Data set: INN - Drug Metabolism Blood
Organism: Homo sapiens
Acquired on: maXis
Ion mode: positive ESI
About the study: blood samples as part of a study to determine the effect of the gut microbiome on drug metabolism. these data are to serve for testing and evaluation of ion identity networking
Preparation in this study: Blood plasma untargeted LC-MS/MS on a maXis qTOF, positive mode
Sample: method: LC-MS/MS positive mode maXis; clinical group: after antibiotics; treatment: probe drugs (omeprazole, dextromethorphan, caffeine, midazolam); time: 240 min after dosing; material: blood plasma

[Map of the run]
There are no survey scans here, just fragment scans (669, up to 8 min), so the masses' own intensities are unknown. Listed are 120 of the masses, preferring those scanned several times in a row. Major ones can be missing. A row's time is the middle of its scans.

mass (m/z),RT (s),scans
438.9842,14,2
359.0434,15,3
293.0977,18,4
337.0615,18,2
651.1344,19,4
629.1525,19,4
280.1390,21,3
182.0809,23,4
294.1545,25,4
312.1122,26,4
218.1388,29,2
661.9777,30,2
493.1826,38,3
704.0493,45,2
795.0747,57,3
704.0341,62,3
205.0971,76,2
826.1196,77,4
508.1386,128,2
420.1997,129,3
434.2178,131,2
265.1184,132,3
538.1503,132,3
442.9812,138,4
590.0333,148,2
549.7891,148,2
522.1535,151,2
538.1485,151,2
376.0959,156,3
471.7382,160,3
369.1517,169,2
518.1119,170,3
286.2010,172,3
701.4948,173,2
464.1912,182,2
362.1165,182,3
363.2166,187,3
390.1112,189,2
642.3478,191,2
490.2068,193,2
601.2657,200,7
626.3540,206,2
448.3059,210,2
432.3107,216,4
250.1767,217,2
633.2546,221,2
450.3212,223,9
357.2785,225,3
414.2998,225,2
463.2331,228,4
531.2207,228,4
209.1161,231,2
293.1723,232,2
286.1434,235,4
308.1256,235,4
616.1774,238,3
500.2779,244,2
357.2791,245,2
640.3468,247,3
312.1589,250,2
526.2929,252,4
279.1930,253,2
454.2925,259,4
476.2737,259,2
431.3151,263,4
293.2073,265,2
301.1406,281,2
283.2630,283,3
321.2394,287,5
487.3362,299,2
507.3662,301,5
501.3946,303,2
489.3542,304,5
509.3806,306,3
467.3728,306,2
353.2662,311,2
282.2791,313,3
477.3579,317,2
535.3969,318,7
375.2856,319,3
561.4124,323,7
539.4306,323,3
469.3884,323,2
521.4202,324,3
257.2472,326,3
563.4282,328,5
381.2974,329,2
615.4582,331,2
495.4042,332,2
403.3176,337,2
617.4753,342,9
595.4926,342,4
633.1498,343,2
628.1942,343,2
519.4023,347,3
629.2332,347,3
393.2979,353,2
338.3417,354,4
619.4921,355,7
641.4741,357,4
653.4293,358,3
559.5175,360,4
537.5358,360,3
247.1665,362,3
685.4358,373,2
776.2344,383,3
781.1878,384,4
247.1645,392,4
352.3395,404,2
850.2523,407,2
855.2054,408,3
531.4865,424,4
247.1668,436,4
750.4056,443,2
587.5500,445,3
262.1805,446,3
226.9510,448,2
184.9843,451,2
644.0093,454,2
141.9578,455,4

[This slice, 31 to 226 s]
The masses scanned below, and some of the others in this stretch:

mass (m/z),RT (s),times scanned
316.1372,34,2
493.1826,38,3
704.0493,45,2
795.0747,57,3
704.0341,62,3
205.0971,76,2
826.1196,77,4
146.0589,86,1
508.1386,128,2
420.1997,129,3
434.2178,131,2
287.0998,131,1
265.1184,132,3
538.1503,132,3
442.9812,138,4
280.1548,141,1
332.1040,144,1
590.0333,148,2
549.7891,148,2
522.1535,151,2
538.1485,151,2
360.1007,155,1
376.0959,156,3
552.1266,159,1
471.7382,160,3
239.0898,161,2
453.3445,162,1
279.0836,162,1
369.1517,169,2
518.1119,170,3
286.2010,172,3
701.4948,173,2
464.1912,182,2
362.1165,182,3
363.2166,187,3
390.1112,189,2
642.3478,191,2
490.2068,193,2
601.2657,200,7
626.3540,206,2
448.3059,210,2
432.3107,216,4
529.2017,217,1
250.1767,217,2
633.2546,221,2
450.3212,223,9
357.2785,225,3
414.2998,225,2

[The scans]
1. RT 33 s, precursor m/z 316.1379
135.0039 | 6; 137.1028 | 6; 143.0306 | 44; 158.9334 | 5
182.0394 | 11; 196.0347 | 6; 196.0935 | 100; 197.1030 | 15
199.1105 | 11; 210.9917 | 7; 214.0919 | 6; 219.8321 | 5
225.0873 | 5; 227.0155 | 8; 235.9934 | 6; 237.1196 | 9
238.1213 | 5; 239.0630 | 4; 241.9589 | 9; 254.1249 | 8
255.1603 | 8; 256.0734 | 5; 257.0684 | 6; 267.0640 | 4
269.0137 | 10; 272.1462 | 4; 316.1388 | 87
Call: Likely formula C12H23NO7 ([M+Na]+, ion C12H23NNaO7+). Confidence 0.87. Class: Carboxylic acids and derivatives. This scan alone may not settle the call.
Chance of each structure for C12H23NO7 [M+Na]+: CCC(C)C(NC(C=O)C(O)C(O)C(O)CO)C(=O)O (in silico), p=11%; CC(C)CC(NC(C=O)C(O)C(O)C(O)CO)C(=O)O, p=11%; something else, p=78%
Peaks: 143.0306 = C4H8NaO4+; 182.0394 = C6H9NNaO4+; 214.0919 = C6H16NO7+; 254.1249 = C9H20NO7+; 316.1388 = C12H23NNaO7+ precursor

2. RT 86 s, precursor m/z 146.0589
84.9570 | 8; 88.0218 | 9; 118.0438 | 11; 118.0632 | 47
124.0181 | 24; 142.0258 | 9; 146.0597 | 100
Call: Ion formula C9H8NO+; adduct and structure open. This scan alone may not settle the call.

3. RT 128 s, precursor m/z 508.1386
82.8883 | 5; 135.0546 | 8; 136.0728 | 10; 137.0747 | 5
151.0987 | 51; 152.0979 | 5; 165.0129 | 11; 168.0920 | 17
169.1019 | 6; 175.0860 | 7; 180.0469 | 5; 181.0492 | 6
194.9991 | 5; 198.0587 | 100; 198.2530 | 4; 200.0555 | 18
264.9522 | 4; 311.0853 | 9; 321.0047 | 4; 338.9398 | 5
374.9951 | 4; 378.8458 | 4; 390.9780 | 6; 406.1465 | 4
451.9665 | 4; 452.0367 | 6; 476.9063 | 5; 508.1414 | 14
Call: Ion formula probably C22H26N3O9S+. Confidence 0.54.
Chance of each structure for C22H25N3O9S [M+H]+: COc1c(C)cnc(CS(=O)c2nc3ccc(OC4OC(C(=O)O)C(O)C(O)C4O)cc3[nH]2)c1C (in silico), p=14%; something else, p=86%
Peaks: 135.0546 = C7H7N2O+; 165.0129 = C3H5N2O6+; 175.0860 = C10H11N2O+; 180.0469 = C9H10NOS+; 181.0492 = C9H9O4+; 321.0047 = C14H9O7S+; 406.1465 = C20H24NO8+; 508.1414 = C22H26N3O9S+ precursor

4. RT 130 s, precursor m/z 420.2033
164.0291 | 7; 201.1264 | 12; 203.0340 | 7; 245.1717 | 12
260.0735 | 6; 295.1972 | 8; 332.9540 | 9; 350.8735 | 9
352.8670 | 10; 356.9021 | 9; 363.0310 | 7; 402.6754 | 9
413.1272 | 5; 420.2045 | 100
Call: Ion formula probably C22H30NO7+. This scan alone may not settle the call.

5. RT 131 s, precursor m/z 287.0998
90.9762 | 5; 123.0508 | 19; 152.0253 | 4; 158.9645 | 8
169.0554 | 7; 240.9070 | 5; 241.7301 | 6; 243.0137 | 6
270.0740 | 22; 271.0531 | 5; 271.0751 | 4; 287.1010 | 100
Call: Tentatively Phenylacetylglutamine, NC(=O)CCC(NC(=O)Cc1ccccc1)C(=O)O (C13H16N2O4, [M+Na]+).

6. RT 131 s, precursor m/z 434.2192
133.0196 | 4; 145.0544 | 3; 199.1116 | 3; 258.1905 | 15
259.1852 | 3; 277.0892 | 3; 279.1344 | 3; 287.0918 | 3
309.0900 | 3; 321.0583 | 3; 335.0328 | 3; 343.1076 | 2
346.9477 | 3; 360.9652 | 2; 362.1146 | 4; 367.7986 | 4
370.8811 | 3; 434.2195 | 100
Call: Ion formula C23H32NO7+; adduct and structure open. This scan alone may not settle the call.

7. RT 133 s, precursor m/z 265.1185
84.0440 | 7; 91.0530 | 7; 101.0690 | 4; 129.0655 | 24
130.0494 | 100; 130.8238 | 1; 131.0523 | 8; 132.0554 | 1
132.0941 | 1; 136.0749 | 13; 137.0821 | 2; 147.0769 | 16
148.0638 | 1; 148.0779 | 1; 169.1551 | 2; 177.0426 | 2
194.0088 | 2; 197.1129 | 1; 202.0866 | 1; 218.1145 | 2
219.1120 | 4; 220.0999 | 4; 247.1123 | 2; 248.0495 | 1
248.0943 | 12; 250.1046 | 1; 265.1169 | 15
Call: Appears at about the same time as scan 5, and together they fit one molecule, C13H16N2O4, as [M+Na]+ there and [M+H]+ here. Putatively Phenylacetylglutamine (C13H16N2O4, [M+H]+): NC(=O)CCC(NC(=O)Cc1ccccc1)C(=O)O.
Peaks: 84.0440 = C4H6NO+; 91.0530 = C7H7+ benzyl/tropylium; 101.0690 = C4H9N2O+; 129.0655 = C5H9N2O2+; 130.0494 = C5H8NO3+; 136.0749 = C8H10NO+; 147.0769 = C5H11N2O3+; 265.1169 = C13H17N2O4+ precursor

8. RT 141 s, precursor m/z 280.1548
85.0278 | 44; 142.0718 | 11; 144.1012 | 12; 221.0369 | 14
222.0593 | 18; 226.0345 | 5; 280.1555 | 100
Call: Ion formula probably C15H22NO4+. Confidence 0.72.
Peaks: 85.0278 = C4H5O2+; 144.1012 = C7H14NO2+; 280.1555 = C15H22NO4+ precursor

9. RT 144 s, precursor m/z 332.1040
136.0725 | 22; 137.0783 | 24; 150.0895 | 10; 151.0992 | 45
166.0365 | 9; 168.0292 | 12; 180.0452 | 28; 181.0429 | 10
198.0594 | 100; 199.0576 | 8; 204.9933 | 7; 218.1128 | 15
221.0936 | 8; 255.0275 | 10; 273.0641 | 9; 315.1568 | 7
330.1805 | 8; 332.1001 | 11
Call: Tentatively COc1c(C)cnc(CS(=O)c2nc3ccc(O)cc3[nH]2)c1C (C16H17N3O3S, [M+H]+). Confidence 0.68. Class: Benzimidazoles.
Chance of each structure for C16H17N3O3S [M+H]+: COc1c(C)cnc(CS(=O)c2nc3ccc(O)cc3[nH]2)c1C, p=68%; COc1c(C)cnc(CS(=O)c2nc3c([nH]2)C=CCC3=O)c1C, p=3%; something else, p=29%
Peaks: 136.0725 = C3H10N3O3+; 150.0895 = C9H12NO+; 181.0429 = C8H9N2OS+; 198.0594 = C9H12NO2S+; 199.0576 = C13H11S+

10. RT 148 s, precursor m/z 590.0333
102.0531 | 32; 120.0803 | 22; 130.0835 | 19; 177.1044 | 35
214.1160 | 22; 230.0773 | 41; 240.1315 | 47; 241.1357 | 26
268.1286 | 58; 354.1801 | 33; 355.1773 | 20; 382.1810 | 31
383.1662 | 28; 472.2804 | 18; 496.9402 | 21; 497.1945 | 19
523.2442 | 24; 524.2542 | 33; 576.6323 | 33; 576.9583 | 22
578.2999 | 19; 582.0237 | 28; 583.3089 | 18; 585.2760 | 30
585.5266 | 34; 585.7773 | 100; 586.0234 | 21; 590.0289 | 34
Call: Small ions: 102.0531 C4H8NO2+.

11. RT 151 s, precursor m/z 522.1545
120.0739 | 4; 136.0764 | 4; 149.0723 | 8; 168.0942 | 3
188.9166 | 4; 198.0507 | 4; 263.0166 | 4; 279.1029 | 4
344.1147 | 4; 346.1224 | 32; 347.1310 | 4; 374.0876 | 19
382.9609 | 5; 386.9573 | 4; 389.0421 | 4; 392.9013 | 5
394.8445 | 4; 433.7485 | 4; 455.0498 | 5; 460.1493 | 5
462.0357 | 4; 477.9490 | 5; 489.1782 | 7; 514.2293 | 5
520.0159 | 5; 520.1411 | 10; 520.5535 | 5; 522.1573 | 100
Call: Precursor loses C6H8O6 to 346.1224, C12H20O10 to 198.0507. Candidate ion formulas, none certain: C23H28N3O9S+, score 0.11.

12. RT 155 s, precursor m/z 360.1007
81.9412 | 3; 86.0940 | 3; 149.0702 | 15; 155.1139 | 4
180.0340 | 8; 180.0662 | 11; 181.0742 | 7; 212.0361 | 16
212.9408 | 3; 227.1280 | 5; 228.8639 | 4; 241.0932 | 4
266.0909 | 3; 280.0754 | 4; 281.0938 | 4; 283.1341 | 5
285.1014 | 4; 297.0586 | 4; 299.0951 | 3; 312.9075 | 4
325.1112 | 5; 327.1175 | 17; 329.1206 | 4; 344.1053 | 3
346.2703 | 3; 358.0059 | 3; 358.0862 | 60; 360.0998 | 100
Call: Tentatively Omeprazole sulfide 5-carboxylic acid, COc1ccc2nc(SCc3ncc(C(=O)O)c(OC)c3C)[nH]c2c1 (C17H17N3O4S, [M+H]+). Confidence 0.60. Class: Benzimidazoles.
Chance of each structure for C17H17N3O4S [M+H]+: Omeprazole sulfide 5-carboxylic acid, COc1ccc2nc(SCc3ncc(C(=O)O)c(OC)c3C)[nH]c2c1, p=60%; COC(=O)c1cnc(CSc2nc3ccc(OC)cc3[nH]2)cc1OC (in silico), p=5%; COC(=O)c1c[nH]c(CSc2nc3ccc(OC)cc3[nH]2)c(C)c1=O (in silico), p=3%; something else, p=32%
Peaks: 149.0702 = C8H9N2O+; 181.0742 = C12H9N2+; 212.0361 = C9H10NO3S+; 241.0932 = C14H13N2O2+; 266.0909 = C15H12N3O2+; 285.1014 = C16H17N2OS+; 360.0998 = C17H18N3O4S+ precursor

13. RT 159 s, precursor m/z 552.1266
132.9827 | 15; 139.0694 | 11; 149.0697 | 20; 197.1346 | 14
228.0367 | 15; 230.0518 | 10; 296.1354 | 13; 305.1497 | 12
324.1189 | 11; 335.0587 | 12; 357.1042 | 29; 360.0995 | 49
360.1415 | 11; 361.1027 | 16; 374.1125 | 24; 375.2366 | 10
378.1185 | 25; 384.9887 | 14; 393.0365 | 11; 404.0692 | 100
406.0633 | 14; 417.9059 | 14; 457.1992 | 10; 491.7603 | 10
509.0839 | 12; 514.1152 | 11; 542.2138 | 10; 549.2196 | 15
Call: Precursor loses C6H10O4 to 406.0633.

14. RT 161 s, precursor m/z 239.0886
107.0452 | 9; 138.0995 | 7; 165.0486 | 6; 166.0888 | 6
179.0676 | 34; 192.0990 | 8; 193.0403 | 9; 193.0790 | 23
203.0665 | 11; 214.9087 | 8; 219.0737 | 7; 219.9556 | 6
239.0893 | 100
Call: Ion formula probably C12H15O5+. This scan alone may not settle the call.

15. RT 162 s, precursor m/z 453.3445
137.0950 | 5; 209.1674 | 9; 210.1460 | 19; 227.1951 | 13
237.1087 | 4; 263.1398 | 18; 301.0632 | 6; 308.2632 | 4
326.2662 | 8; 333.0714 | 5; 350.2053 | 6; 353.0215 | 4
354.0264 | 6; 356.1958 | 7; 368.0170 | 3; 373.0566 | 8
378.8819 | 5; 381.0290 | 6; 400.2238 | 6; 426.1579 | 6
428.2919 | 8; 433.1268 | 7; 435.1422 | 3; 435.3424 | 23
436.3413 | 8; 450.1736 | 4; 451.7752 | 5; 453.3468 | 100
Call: Ion formula C24H45N4O4+; adduct and structure open. This scan alone may not settle the call.

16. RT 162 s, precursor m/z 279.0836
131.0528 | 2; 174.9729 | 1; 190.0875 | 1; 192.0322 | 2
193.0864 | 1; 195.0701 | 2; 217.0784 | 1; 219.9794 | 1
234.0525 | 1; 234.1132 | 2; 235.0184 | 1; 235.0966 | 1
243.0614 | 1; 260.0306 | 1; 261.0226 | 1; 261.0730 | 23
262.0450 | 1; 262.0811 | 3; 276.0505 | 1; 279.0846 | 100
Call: Ion formula probably C12H16NaO6+. Confidence 0.55.
Peaks: 193.0864 = C11H13O3+; 235.0184 = C9H8NaO6+; 261.0730 = C12H14NaO5+; 279.0846 = C12H16NaO6+ precursor

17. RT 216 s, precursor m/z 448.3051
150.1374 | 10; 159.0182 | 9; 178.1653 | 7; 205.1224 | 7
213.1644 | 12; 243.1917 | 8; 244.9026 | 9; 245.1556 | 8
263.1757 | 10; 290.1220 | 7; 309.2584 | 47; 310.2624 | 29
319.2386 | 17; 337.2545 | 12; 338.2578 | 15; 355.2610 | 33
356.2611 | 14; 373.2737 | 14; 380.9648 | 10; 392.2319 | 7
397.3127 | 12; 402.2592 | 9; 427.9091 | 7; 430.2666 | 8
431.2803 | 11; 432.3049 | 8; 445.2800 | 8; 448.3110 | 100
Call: Precursor loses C2H6O to 402.2592, C2H5NO2 to 373.2737.

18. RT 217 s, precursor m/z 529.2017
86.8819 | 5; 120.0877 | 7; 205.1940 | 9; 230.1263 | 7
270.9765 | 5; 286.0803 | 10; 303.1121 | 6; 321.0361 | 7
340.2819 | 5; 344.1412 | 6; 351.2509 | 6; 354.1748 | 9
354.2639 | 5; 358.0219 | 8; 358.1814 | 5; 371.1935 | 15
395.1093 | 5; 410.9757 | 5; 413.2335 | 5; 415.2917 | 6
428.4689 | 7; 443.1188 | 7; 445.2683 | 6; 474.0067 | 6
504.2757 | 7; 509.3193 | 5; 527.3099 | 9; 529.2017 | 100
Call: Ion formula probably C26H34NaO10+. This scan alone may not settle the call.

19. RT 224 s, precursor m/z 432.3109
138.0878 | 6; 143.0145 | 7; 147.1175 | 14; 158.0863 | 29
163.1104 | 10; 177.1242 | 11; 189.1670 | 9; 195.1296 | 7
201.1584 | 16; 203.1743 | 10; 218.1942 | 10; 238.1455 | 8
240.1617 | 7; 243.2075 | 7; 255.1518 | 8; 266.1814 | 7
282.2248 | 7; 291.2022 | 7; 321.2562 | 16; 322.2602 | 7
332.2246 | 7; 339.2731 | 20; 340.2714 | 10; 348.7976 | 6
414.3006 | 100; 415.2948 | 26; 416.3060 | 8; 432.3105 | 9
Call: Ion formula C26H42NO4+; adduct and structure open. Confidence 1.00.
Peaks: 147.1175 = C11H15+; 163.1104 = C11H15O+; 243.2075 = C18H27+; 321.2562 = C24H33+; 414.3006 = C26H40NO3+; 432.3105 = C26H42NO4+ precursor

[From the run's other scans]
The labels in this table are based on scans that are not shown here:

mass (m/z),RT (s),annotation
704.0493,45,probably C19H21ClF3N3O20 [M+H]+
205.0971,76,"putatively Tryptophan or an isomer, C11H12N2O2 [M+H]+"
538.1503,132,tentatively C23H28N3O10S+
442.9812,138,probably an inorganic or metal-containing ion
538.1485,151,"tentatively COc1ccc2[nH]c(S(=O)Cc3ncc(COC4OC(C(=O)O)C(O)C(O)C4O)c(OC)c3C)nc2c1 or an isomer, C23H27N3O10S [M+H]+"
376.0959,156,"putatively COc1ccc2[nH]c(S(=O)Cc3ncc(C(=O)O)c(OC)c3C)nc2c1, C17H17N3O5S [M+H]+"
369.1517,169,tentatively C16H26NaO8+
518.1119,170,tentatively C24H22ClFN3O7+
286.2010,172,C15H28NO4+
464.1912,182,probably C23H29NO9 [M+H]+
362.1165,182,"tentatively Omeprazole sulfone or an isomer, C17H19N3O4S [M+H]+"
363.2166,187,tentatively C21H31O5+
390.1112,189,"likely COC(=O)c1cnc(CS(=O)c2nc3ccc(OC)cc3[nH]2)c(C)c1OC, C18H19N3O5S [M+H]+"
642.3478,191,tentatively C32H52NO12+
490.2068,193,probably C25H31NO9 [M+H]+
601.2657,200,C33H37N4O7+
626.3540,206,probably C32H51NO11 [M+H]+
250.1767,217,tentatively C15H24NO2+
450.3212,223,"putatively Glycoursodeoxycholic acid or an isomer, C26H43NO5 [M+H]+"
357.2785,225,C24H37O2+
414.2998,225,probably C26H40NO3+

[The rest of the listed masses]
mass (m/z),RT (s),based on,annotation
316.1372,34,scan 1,probably C12H23NO7 [M+Na]+
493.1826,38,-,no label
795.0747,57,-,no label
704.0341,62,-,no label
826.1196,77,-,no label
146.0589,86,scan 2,probably C9H8NO+
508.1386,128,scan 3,tentatively C22H26N3O9S+
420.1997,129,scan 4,tentatively C22H30NO7+
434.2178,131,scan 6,probably C23H32NO7+
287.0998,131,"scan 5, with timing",probably [M+Na]+ of the molecule that gives 265.1184 (putatively Phenylacetylglutamine)
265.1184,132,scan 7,"putatively Phenylacetylglutamine, C13H16N2O4 [M+H]+"
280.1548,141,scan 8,tentatively C15H22NO4+
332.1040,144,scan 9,"tentatively COc1c(C)cnc(CS(=O)c2nc3ccc(O)cc3[nH]2)c1C, C16H17N3O3S [M+H]+"
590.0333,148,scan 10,no label
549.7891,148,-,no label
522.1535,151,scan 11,no label
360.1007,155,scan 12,"tentatively Omeprazole sulfide 5-carboxylic acid, C17H17N3O4S [M+H]+"
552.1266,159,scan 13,no label
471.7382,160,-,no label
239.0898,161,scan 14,tentatively C12H15O5+
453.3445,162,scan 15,probably C24H45N4O4+
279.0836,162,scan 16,tentatively C12H16NaO6+
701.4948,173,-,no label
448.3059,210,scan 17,no label
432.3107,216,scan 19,C26H42NO4+
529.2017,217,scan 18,tentatively C26H34NaO10+
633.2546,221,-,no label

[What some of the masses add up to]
- At 132 s, 2 masses probably come from one molecule, putatively Phenylacetylglutamine (C13H16N2O4): 265.1184 [M+H]+ and 287.0998 [M+Na]+.